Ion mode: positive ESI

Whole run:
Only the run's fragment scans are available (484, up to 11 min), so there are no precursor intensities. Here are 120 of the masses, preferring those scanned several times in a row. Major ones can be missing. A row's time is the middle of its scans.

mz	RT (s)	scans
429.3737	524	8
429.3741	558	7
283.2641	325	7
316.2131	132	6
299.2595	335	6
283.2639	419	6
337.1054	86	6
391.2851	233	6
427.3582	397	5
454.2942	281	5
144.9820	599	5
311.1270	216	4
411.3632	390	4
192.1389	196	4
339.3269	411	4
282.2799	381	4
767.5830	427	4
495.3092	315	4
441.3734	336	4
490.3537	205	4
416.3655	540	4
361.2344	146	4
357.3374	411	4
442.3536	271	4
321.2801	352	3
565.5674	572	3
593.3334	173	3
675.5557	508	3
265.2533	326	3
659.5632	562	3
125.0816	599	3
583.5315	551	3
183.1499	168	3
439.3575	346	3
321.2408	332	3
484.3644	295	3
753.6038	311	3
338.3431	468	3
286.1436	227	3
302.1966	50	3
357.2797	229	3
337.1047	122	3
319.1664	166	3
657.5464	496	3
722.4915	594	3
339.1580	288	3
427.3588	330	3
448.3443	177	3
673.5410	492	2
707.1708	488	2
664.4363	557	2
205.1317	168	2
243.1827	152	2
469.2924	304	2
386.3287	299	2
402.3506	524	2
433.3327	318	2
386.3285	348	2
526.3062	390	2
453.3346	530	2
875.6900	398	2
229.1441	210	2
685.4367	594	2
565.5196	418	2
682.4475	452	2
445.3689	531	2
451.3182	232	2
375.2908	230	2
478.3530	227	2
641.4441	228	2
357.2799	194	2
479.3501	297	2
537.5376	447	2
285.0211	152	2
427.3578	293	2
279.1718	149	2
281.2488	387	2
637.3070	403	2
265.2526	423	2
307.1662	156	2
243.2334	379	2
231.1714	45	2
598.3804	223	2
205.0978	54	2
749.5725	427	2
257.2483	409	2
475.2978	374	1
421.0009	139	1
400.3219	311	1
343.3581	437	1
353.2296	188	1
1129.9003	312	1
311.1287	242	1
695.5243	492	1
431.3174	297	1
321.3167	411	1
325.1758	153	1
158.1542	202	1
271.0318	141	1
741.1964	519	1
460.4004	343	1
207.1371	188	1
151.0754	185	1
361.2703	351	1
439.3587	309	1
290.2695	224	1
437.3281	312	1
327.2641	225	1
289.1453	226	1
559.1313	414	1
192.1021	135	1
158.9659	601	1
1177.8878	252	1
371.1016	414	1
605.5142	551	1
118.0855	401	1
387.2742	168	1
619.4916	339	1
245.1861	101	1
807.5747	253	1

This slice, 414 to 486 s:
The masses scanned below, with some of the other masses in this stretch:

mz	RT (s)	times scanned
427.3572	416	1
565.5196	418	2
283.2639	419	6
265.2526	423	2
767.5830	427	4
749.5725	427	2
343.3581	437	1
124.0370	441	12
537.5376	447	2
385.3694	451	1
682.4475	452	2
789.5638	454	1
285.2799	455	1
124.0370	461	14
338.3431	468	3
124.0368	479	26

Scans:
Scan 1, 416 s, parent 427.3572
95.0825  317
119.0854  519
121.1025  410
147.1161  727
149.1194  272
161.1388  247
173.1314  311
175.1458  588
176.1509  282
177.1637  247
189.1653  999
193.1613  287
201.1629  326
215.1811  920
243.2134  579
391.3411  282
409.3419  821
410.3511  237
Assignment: Small ions: 161.1388 C6H17N4O+, 147.1161 C11H15+, 119.0854 C9H11+.

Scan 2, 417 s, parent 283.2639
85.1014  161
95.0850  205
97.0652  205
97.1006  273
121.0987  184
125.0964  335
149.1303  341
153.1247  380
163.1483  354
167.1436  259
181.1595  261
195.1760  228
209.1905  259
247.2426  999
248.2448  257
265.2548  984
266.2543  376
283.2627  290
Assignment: Ion formula C18H35O2+; adduct and structure open. This scan alone may not settle the call.

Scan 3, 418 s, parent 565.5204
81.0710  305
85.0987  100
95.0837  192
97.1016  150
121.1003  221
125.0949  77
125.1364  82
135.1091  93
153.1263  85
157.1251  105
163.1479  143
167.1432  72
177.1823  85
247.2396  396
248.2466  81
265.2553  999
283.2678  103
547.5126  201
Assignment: Ion formula C36H69O4+; adduct and structure open. This scan alone may not settle the call.

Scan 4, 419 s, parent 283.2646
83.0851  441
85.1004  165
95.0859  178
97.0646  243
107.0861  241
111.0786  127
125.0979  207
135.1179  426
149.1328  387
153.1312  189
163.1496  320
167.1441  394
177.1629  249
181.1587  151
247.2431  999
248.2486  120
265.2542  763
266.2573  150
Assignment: Ion formula C18H35O2+; adduct and structure open.
Peak assignments:
  m/z 83.0851 C6H11+
  m/z 85.1004 C6H13+
  m/z 95.0859 C7H11+
  m/z 97.0646 C6H9O+
  m/z 107.0861 C8H11+
  m/z 149.1328 C11H17+
  m/z 181.1587 C12H21O+
  m/z 247.2431 C18H31+ loss of 2 H2O
  m/z 265.2542 C18H33O+ loss of H2O

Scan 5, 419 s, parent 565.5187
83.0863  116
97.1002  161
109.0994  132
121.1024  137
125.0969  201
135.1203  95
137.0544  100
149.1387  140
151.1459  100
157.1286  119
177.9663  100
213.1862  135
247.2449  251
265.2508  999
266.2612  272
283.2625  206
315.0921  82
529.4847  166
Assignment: Ion formula C36H69O4+; adduct and structure open.
Peak assignments:
  m/z 83.0863 C6H11+
  m/z 97.1002 C7H13+
  m/z 125.0969 C8H13O+
  m/z 265.2508 C18H33O+
  m/z 283.2625 C18H35O2+

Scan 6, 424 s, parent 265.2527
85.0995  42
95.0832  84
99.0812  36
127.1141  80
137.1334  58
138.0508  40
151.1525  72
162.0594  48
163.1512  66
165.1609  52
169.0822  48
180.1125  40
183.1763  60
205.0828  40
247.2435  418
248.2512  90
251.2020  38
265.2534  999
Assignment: Ion formula C18H33O+; adduct and structure open.
Peak assignments:
  m/z 99.0812 C6H11O+
  m/z 137.1334 C10H17+
  m/z 247.2435 C18H31+ loss of H2O
  m/z 265.2534 precursor

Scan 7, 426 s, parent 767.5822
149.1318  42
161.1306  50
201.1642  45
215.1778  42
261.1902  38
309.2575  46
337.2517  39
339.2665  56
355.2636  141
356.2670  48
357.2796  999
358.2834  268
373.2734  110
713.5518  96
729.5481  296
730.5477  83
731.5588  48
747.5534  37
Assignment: Ion C48H79O7+, likely [M+H]+ of C48H78O7; structure open.
Structure candidates for C48H78O7 [M+H]+, most likely first:
  CC(CCC(=O)OC1CCC2(C)C(CCC3C2CC(O)C2(C)C(C(C)CCC(=O)O)CCC32)C1)C1CCC2C3CCC4CC(O)CCC4(C)C3CC(O)C12C (0.11)
  CC(CCC(=O)OC1CCC2(C)C(C1)CC(O)C1C2CCC2(C)C(C(C)CCC(=O)O)CCC12)C1CCC2C3C(O)CC4CC(O)CCC4(C)C3CCC12C (0.05)
  other (0.84)
Peak assignments:
  m/z 149.1318 C11H17+
  m/z 201.1642 C15H21+
  m/z 215.1778 C16H23+
  m/z 309.2575 C23H33+
  m/z 339.2665 C24H35O+
  m/z 355.2636 C24H35O2+
  m/z 357.2796 C24H37O2+
  m/z 373.2734 C24H37O3+
  m/z 713.5518 C48H73O4+ loss of 3 H2O
  m/z 731.5588 C48H75O5+ loss of 2 H2O

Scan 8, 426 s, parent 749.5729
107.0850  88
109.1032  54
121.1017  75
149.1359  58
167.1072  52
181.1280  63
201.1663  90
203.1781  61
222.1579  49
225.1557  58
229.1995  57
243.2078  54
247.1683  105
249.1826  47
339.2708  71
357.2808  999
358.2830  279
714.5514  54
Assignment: Best ion formula, uncertain: C48H77O6+.
Peak assignments:
  m/z 107.0850 C8H11+
  m/z 121.1017 C9H13+
  m/z 167.1072 C10H15O2+
  m/z 203.1781 C15H23+
  m/z 247.1683 C16H23O2+
  m/z 357.2808 C24H37O2+

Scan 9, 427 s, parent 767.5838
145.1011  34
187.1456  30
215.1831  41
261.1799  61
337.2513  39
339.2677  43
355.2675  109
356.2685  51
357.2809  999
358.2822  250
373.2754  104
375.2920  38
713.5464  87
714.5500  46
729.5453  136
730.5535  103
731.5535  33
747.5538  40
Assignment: Best ion formula, uncertain: C48H79O7+. The call may need more than this one scan.

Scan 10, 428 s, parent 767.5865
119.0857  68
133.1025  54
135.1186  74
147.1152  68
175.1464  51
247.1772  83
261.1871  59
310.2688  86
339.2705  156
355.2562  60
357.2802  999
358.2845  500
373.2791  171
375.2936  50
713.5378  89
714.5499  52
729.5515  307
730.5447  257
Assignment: Ion C48H79O7+, likely [M+H]+ of C48H78O7; structure open. Class: Steroids and steroid derivatives. This scan alone may not settle the call.
Structure candidates for C48H78O7 [M+H]+, most likely first:
  CC(CCC(=O)OC1CCC2(C)C(C1)CC(O)C1C2CCC2(C)C(C(C)CCC(=O)O)CCC12)C1CCC2C3C(O)CC4CC(O)CCC4(C)C3CCC12C (0.10)
  CC(CCC(=O)OC1CCC2(C)C(CCC3C2CC(O)C2(C)C(C(C)CCC(=O)O)CCC32)C1)C1CCC2C3CCC4CC(O)CCC4(C)C3CC(O)C12C (0.07)
  CC(CCC(=O)O)C1CCC2C3C(O)CC4CC(OC(=O)CCC(C)C5CCC6C7CCC8CC(O)CCC8(C)C7CC(O)C56C)CCC4(C)C3CCC12C (0.03)
  CC(CCC(=O)OC1CCC2(C)C(C1)CC(O)C1C2CCC2(C)C(C(C)CCC(=O)O)CCC12)C1CCC2C3CC(O)C4CC(O)CCC4(C)C3CCC12C (0.03)
  CC(CCC(=O)OC1CC2CC(O)CCC2(C)C2CCC3(C)C(C(C)CCC(=O)O)CCC3C12)C1CCC2C3C(O)CC4CC(O)CCC4(C)C3CCC12C (0.03)
  other (0.74)
Peak assignments:
  m/z 119.0857 C9H11+
  m/z 357.2802 C24H37O2+
  m/z 713.5378 C44H73O7+ loss of C4H6

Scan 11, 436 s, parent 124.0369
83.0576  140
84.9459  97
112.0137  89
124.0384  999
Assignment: Best ion formula, uncertain: C4H7NNaO2+. This scan alone may not settle the call.

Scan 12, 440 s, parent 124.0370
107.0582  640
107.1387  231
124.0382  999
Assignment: Best ion formula, uncertain: C4H7NNaO2+. This scan alone may not settle the call.

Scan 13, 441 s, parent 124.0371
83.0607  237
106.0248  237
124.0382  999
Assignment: Best ion formula, uncertain: C4H7NNaO2+. This scan alone may not settle the call.

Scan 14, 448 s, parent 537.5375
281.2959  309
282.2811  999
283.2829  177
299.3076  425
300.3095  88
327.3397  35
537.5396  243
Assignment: Ion formula C34H69N2O2+; adduct and structure open. This scan alone may not settle the call.

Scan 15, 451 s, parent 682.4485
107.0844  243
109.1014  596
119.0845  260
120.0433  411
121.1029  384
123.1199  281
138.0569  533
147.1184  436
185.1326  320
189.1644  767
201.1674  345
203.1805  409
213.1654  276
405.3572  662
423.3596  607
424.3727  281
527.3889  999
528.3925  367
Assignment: [M+H]+ of C44H59NO5; a weak lead is 7-Epizucchini factor A, CC1(COC(=O)c2ccccc2)CCC2(C)CCC3(C)C4=C(CCC3(C)C2C1)C1(C)CCC(OC(=O)c2ccc(N)cc2)C(C)(C)C1CC4O or something close to it. This scan alone may not settle the call.
Structure candidates for C44H59NO5 [M+H]+, most likely first:
  7-Epizucchini factor A, CC1(COC(=O)c2ccccc2)CCC2(C)CCC3(C)C4=C(CCC3(C)C2C1)C1(C)CCC(OC(=O)c2ccc(N)cc2)C(C)(C)C1CC4O (0.30)
  other (0.70)
Peak assignments:
  m/z 107.0844 C8H11+
  m/z 109.1014 C8H13+
  m/z 119.0845 C9H11+
  m/z 120.0433 C7H6NO+
  m/z 185.1326 C14H17+
  m/z 189.1644 C14H21+
  m/z 203.1805 C15H23+
  m/z 405.3572 C23H49O5+
  m/z 423.3596 C30H47O+
  m/z 527.3889 C37H51O2+

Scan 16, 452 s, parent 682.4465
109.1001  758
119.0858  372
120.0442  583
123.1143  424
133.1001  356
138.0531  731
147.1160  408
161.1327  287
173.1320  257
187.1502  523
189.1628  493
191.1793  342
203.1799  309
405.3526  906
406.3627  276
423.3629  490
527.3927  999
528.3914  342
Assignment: [M+H]+ of C44H59NO5; a weak lead is 7-Epizucchini factor A, CC1(COC(=O)c2ccccc2)CCC2(C)CCC3(C)C4=C(CCC3(C)C2C1)C1(C)CCC(OC(=O)c2ccc(N)cc2)C(C)(C)C1CC4O or something close to it.
Structure candidates for C44H59NO5 [M+H]+, most likely first:
  7-Epizucchini factor A, CC1(COC(=O)c2ccccc2)CCC2(C)CCC3(C)C4=C(CCC3(C)C2C1)C1(C)CCC(OC(=O)c2ccc(N)cc2)C(C)(C)C1CC4O (0.42)
  other (0.58)
Peak assignments:
  m/z 109.1001 C8H13+
  m/z 119.0858 C9H11+
  m/z 120.0442 C7H6NO+
  m/z 133.1001 C10H13+
  m/z 147.1160 C11H15+
  m/z 161.1327 C12H17+
  m/z 173.1320 C13H17+
  m/z 189.1628 C14H21+
  m/z 191.1793 C14H23+
  m/z 203.1799 C15H23+
  m/z 405.3526 C30H45+
  m/z 423.3629 C30H47O+
  m/z 527.3927 C33H53NO4+•

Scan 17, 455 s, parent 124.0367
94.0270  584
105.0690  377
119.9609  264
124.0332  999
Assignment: Best ion formula, uncertain: C4H7NNaO2+.

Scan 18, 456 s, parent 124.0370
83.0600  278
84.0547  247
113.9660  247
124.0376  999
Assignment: Best ion formula, uncertain: C4H7NNaO2+. This scan alone may not settle the call.

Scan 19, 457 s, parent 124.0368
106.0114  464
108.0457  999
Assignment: Best ion formula, uncertain: C4H7NNaO2+. This scan alone may not settle the call.

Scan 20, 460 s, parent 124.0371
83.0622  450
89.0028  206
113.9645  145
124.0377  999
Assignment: Best ion formula, uncertain: C4H7NNaO2+. This scan alone may not settle the call.

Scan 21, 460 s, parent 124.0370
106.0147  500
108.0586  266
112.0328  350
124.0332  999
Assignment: Best ion formula, uncertain: C4H7NNaO2+. This scan alone may not settle the call.

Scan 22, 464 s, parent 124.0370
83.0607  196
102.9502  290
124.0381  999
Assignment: Best ion formula, uncertain: C4H7NNaO2+. This scan alone may not settle the call.

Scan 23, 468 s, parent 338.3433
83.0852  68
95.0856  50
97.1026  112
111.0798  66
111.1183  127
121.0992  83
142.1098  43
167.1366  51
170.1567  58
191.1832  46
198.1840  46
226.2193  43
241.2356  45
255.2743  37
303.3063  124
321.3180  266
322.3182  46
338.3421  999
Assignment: Ion formula C22H44NO+; adduct and structure open.

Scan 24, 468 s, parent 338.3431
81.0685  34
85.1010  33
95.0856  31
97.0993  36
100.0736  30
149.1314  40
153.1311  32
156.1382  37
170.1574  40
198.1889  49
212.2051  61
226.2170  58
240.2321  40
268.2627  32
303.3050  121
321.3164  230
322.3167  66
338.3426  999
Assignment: [M+H]+ of FA 22:1 amide, C22H43NO.
Peak assignments:
  m/z 85.1010 C6H13+
  m/z 95.0856 C7H11+
  m/z 149.1314 C11H17+
  m/z 156.1382 C9H18NO+
  m/z 226.2170 C14H28NO+
  m/z 240.2321 C15H30NO+ loss of C7H14
  m/z 268.2627 C17H34NO+ loss of C5H10
  m/z 303.3050 C22H39+ loss of H2O + NH3
  m/z 321.3164 C22H41O+ loss of NH3
  m/z 338.3426 precursor

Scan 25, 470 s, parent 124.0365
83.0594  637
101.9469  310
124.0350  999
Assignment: Best ion formula, uncertain: C4H7NNaO2+. This scan alone may not settle the call.

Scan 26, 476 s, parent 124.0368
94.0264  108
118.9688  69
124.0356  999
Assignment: Best ion formula, uncertain: C4H7NNaO2+. This scan alone may not settle the call.
Peak assignments:
  m/z 94.0264 C3H5NNaO+ loss of CH2O
  m/z 124.0356 precursor

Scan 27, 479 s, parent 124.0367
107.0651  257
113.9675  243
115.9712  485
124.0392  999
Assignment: Best ion formula, uncertain: C4H7NNaO2+. This scan alone may not settle the call.

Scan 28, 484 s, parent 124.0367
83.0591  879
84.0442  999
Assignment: Best ion formula, uncertain: C4H7NNaO2+. This scan alone may not settle the call.
Peak assignments:
  m/z 84.0442 C4H6NO+ loss of HNaO

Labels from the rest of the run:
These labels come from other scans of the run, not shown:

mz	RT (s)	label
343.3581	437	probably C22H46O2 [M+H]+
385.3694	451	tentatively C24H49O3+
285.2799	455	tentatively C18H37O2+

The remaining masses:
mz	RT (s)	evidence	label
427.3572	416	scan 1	no label
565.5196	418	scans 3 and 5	probably C36H69O4+
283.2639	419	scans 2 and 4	probably C18H35O2+
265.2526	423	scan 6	C18H33O+
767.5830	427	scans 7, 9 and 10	probably C48H78O7 [M+H]+
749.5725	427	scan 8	tentatively C48H77O6+
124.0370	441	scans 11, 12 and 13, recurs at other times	tentatively C4H7NNaO2+ (perhaps background, or a peak's tail)
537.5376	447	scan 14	probably C34H69N2O2+
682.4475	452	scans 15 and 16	tentatively 7-Epizucchini factor A or an isomer, C44H59NO5 [M+H]+
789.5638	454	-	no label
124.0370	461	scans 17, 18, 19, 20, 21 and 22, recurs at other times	tentatively C4H7NNaO2+ (perhaps background, or a peak's tail)
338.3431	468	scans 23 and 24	FA 22:1 amide, C22H43NO [M+H]+, usually a lab contaminant
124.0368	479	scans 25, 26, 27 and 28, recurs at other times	tentatively C4H7NNaO2+ (perhaps background, or a peak's tail)